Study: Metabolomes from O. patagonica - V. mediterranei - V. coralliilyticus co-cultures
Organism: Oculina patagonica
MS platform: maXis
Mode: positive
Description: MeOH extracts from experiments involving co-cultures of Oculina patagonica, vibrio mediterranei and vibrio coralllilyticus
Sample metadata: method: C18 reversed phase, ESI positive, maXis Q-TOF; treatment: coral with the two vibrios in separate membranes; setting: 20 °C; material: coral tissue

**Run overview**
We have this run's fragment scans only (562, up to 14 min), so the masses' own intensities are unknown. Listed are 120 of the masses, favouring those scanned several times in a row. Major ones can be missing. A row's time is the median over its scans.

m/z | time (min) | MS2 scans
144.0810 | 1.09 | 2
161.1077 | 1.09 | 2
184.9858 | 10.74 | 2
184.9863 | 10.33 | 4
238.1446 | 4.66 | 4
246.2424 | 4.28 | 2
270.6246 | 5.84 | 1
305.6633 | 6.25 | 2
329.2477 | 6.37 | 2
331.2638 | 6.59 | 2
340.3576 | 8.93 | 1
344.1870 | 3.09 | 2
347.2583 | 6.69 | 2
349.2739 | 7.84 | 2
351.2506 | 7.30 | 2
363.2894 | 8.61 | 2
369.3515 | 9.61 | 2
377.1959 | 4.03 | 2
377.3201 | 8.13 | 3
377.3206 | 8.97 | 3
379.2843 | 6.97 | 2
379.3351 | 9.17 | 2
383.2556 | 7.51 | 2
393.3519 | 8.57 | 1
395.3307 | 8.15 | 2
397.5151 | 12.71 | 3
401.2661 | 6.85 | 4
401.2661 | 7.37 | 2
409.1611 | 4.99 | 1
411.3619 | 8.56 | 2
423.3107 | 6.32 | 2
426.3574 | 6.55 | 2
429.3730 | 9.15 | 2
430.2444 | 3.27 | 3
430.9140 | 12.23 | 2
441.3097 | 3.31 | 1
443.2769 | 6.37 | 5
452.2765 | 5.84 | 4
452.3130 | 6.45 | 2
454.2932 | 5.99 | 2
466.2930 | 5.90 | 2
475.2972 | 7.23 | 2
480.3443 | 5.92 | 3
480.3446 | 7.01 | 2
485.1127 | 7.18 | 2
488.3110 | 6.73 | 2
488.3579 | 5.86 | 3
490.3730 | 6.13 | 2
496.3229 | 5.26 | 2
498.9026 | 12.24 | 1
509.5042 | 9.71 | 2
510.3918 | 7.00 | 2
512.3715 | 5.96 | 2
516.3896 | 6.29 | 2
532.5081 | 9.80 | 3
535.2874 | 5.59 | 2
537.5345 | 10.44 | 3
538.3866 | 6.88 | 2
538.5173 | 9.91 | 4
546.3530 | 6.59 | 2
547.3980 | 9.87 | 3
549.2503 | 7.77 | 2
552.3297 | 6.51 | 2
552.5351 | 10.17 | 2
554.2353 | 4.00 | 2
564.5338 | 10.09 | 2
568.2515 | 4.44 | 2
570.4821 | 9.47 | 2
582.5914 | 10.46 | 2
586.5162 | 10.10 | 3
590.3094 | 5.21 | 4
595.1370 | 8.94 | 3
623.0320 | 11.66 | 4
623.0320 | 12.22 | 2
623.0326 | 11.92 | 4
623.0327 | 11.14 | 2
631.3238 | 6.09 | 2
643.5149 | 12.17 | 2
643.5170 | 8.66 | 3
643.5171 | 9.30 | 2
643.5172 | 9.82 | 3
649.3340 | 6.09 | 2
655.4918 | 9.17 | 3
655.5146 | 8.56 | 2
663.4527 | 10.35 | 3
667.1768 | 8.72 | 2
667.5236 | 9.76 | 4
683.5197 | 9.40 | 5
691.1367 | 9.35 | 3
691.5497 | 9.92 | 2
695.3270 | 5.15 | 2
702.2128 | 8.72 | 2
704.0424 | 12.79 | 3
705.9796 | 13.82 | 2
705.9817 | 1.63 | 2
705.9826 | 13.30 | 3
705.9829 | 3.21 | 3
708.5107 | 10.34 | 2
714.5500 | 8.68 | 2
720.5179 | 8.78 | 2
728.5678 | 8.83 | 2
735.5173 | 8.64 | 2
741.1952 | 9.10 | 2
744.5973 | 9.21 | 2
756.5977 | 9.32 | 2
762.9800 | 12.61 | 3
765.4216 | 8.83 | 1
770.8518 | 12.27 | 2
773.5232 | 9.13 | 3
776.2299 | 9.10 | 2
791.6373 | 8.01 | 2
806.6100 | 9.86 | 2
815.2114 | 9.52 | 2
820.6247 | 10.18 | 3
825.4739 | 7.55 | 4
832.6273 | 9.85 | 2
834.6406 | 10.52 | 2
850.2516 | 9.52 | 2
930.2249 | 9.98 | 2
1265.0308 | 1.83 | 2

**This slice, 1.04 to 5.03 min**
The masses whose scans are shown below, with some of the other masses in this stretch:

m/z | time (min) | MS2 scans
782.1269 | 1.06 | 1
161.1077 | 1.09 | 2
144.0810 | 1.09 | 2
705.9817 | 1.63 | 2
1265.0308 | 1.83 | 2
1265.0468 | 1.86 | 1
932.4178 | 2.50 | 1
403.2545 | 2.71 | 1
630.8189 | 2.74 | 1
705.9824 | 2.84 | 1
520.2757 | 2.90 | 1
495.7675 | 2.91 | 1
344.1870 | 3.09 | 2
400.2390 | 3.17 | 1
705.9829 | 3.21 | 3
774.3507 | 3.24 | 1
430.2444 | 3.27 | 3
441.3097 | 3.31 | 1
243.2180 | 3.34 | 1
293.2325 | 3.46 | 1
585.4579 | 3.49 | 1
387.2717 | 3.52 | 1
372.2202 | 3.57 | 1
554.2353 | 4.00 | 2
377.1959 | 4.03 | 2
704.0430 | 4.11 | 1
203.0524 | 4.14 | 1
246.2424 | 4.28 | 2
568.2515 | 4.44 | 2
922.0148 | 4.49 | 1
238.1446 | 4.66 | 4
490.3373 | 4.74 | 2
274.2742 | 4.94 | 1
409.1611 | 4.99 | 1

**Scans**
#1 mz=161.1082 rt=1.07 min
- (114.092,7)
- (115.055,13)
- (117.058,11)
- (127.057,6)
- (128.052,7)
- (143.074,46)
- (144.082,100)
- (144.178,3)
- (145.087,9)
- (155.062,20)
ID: Likely Tryptamine, NCCc1c[nH]c2ccccc12 (C10H12N2, [M+H]+). Likely class: Indoles and derivatives.
Peak assignments: 144.082 C10H10N+ (NH3 lost); 115.055 C9H7+ (CH6N2 lost)
Possible structures for C10H12N2 [M+H]+ (probability): Tryptamine, NCCc1c[nH]c2ccccc12 (0.81); something else (0.19)

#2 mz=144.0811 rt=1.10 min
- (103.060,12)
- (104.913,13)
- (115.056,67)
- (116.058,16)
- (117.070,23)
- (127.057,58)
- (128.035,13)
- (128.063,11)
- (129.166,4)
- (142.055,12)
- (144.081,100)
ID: Appears at about the same time as scan 1, and together they fit one molecule, C10H12N2, as [M+H]+ there and [M+H-NH3]+ here. That would make the ion C10H10N+.

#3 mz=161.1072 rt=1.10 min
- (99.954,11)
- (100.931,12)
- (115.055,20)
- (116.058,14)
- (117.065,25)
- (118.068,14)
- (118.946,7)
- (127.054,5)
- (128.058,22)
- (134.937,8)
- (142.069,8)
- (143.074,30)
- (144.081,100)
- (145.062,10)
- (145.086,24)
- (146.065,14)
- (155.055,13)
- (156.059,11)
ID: Composition C10H13N2+; not identified further. This scan alone may not settle the call. Some main peaks are unassigned, so the spectrum may be mixed.

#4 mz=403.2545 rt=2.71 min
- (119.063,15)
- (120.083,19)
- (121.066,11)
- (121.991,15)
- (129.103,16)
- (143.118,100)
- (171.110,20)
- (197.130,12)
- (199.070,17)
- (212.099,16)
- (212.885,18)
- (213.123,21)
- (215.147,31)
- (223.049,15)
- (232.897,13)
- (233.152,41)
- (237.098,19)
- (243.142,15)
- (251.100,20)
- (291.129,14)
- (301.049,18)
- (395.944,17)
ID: Small ions: 129.103 C6H13N2O+, 121.066 C8H9O+.

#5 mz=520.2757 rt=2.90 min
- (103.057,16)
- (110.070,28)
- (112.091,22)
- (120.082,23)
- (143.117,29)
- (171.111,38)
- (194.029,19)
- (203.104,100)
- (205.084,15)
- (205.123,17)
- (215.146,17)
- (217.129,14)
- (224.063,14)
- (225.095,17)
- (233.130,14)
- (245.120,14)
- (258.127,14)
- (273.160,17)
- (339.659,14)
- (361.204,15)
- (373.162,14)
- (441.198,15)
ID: Ion C25H38N5O7+, likely [M+H]+ of C25H37N5O7; structure open. Likely class: Polypeptides. This scan alone may not settle the call.
Peak assignments: 373.162 C21H25O6+; 273.160 C16H21N2O2+; 258.127 C19H16N+; 233.130 C13H17N2O2+; 217.129 C8H17N4O3+; 205.123 C13H17O2+; 205.084 C7H13N2O5+; 203.104 C8H15N2O4+; 194.029 C5H8NO7+; 143.117 C7H15N2O+; 120.082 C8H10N+

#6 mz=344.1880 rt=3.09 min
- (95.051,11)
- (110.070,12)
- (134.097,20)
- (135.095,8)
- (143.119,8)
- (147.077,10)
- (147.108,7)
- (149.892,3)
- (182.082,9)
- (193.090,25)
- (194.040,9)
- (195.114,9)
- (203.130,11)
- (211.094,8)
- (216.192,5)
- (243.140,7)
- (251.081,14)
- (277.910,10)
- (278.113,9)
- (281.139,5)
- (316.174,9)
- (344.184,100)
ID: Tentative composition C20H26NO4+. This scan alone may not settle the call.

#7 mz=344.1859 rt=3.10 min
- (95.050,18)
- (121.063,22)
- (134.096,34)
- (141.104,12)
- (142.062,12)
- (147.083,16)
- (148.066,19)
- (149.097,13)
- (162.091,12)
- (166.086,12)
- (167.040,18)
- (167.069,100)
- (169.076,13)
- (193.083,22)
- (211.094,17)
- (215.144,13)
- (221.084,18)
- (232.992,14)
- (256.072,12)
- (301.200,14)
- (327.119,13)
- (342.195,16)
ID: Losses from the precursor: C5H7NO3 to 215.144. Small ions: 141.104 C7H13N2O+, 95.050 C6H7O+.

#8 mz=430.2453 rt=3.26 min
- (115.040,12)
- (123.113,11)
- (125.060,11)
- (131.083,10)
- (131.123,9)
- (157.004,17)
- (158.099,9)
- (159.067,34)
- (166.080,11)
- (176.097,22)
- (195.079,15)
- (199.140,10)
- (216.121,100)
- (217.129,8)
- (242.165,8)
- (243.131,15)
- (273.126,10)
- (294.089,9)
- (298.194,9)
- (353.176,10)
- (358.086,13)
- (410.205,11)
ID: Composition C21H36NO8+; not identified further. This scan alone may not settle the call.

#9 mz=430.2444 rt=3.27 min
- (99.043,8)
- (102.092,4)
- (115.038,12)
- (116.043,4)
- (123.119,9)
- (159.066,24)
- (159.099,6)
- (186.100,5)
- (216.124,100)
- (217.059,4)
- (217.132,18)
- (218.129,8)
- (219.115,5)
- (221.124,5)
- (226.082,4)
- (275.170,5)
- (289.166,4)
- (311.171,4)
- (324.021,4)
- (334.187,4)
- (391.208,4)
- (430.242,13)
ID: Likely COC(=O)CCC(=O)OCCN1C(C)(C)CC(OC(=O)CCC(=O)OC)CC1(C)C (C21H35NO8, [M+H]+).
Peak assignments: 430.242 precursor; 334.187 C15H28NO7+ (C6H8O lost); 311.171 C13H27O8+; 289.166 C14H25O6+; 219.115 C17H15+; 216.124 C10H18NO4+; 159.066 C7H11O4+; 115.038 C5H7O3+
Possible structures for C21H35NO8 [M+H]+ (probability): COC(=O)CCC(=O)OCCN1C(C)(C)CC(OC(=O)CCC(=O)OC)CC1(C)C (0.74); something else (0.26)

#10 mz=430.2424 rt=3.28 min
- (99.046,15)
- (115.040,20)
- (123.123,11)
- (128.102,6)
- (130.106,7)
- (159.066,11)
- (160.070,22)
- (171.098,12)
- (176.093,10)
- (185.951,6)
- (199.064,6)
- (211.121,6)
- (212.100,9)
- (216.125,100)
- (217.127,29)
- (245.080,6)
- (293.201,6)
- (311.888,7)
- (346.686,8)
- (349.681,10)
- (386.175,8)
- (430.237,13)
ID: Composition C21H36NO8+; not identified further. This scan alone may not settle the call.

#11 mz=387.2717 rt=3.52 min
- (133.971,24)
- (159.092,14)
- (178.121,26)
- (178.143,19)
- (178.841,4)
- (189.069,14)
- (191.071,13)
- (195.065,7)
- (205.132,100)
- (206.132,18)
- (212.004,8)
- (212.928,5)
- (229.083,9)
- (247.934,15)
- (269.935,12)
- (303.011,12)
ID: Tentative composition C20H36N4NaO2+. This scan alone may not settle the call.
Peak assignments: 205.132 C10H18N2NaO+; 178.121 C9H17NNaO+; 159.092 C10H11N2+

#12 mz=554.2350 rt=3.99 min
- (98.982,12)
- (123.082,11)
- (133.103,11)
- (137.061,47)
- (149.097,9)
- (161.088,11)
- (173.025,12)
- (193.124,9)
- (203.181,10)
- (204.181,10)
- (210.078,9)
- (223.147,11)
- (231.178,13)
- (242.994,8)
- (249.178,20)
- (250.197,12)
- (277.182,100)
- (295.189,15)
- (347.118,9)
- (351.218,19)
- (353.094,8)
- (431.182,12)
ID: Small ions: 137.061 C8H9O2+.

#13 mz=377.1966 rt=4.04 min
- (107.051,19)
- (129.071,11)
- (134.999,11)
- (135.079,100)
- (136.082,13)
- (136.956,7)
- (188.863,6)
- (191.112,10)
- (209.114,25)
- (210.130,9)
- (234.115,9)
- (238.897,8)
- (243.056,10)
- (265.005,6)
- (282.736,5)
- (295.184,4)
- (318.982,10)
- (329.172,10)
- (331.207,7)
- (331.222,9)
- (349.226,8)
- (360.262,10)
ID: Likely Bisphenol A bis(2,3-dihydroxypropyl) ether, CC(C)(c1ccc(OCC(O)CO)cc1)c1ccc(OCC(O)CO)cc1 (C21H28O6, [M+H]+).
Peak assignments: 135.079 C9H11O+; 129.071 C10H9+
Possible structures for C21H28O6 [M+H]+ (probability): Bisphenol A bis(2,3-dihydroxypropyl) ether, CC(C)(c1ccc(OCC(O)CO)cc1)c1ccc(OCC(O)CO)cc1 (0.77); something else (0.23)

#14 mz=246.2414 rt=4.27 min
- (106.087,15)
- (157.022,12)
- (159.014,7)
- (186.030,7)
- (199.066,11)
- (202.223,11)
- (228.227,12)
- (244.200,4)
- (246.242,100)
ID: Tentative composition C14H32NO2+.

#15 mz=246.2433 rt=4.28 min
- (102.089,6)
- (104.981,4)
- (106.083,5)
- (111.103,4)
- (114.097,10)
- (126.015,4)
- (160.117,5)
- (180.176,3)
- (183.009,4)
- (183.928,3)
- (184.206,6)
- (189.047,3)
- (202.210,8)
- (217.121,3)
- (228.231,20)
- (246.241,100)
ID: Tentative composition C14H32NO2+.

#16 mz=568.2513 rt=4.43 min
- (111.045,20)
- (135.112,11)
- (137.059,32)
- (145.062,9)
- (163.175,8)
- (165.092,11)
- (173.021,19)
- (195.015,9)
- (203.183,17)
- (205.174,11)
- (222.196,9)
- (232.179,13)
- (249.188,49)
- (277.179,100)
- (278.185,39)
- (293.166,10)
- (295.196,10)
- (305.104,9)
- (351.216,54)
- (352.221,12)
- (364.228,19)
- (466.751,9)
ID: Small ions: 135.112 C5H15N2O2+, 111.045 C6H7O2+.

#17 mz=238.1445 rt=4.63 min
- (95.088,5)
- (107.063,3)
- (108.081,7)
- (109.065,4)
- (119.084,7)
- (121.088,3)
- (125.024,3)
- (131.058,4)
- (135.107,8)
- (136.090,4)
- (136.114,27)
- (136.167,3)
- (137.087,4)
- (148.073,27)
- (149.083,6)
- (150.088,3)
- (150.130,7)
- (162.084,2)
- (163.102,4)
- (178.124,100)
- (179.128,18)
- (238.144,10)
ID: Ion C13H20NO3+, likely [M+H]+ of C13H19NO3; structure open. This scan alone may not settle the call.
Peak assignments: 238.144 precursor; 178.124 C11H16NO+ (C2H4O2 lost); 119.084 C9H11+; 109.065 C7H9O+; 108.081 C7H10N+

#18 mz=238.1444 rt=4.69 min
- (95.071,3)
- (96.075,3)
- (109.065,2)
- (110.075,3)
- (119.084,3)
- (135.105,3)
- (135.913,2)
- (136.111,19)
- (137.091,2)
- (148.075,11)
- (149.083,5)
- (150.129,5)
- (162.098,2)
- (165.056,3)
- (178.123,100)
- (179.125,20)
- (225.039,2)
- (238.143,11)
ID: Ion C13H20NO3+, likely [M+H]+ of C13H19NO3; structure open.
Peak assignments: 238.143 precursor; 178.123 C11H16NO+ (C2H4O2 lost); 150.129 C10H16N+ (C3H4O3 lost); 148.075 C9H10NO+ (C4H10O2 lost); 136.111 C9H14N+

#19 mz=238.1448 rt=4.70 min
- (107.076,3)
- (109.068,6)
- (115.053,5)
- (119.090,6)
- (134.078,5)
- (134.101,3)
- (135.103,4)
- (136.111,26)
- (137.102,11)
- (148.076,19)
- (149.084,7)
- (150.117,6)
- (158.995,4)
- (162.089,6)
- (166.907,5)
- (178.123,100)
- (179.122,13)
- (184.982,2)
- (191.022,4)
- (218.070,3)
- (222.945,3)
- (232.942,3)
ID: Ion C13H20NO3+, likely [M+H]+ of C13H19NO3; structure open. This scan alone may not settle the call.
Peak assignments: 178.123 C11H16NO+ (C2H4O2 lost); 148.076 C9H10NO+ (C4H10O2 lost)

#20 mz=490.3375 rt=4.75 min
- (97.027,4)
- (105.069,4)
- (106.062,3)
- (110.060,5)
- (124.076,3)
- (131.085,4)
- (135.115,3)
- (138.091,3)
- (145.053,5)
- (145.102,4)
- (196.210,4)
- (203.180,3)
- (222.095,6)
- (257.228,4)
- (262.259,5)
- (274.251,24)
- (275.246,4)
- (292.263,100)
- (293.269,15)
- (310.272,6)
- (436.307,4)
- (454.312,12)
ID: Tentative composition C25H48NO8+.
Peak assignments: 436.307 C25H42NO5+ (3 H2O lost); 310.272 C19H36NO2+; 292.263 C19H34NO+; 257.228 C19H29+; 145.102 C11H13+; 110.060 C6H8NO+

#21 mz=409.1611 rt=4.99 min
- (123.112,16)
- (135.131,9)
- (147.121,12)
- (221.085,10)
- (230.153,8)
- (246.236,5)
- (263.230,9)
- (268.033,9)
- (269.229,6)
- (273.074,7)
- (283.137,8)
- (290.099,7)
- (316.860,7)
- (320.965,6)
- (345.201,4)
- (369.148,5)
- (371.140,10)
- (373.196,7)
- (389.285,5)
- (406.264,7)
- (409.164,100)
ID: Composition C22H26NaO6+; not identified further. This ion alone may not settle the call.

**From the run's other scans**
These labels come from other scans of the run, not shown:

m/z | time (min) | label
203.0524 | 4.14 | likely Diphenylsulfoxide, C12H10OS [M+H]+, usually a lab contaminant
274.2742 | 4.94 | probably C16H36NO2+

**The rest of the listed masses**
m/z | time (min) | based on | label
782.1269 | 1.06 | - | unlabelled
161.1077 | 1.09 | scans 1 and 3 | likely Tryptamine, C10H12N2 [M+H]+
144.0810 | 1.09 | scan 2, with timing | probably [M+H-NH3]+ of the molecule that gives 161.1077 (likely Tryptamine)
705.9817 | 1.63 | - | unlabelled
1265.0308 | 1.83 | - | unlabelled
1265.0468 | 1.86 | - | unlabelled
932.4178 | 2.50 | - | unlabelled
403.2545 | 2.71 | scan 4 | unlabelled
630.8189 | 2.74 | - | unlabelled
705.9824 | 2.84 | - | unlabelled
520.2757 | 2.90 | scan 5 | probably C25H37N5O7 [M+H]+
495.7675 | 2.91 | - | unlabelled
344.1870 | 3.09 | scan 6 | tentatively C20H26NO4+
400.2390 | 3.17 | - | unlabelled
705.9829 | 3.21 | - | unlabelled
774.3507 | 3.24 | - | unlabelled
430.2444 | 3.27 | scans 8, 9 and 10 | likely COC(=O)CCC(=O)OCCN1C(C)(C)CC(OC(=O)CCC(=O)OC)CC1(C)C, C21H35NO8 [M+H]+, usually a lab contaminant
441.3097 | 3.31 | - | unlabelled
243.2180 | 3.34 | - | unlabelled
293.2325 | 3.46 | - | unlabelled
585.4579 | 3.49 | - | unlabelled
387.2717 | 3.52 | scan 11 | tentatively C20H36N4NaO2+
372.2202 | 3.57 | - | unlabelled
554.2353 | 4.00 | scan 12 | unlabelled
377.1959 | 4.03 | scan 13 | likely Bisphenol A bis(2,3-dihydroxypropyl) ether, C21H28O6 [M+H]+, usually a lab contaminant
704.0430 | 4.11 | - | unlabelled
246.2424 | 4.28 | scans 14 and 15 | tentatively C14H32NO2+
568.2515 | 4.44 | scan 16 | unlabelled
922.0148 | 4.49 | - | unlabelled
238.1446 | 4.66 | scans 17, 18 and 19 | probably C13H19NO3 [M+H]+
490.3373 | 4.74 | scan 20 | tentatively C25H48NO8+
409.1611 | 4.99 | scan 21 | probably C22H26NaO6+

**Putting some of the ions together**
- At 1.09 min, 2 masses probably come from one molecule, likely Tryptamine (C10H12N2): 161.1077 [M+H]+ and 144.0810 [M+H-NH3]+.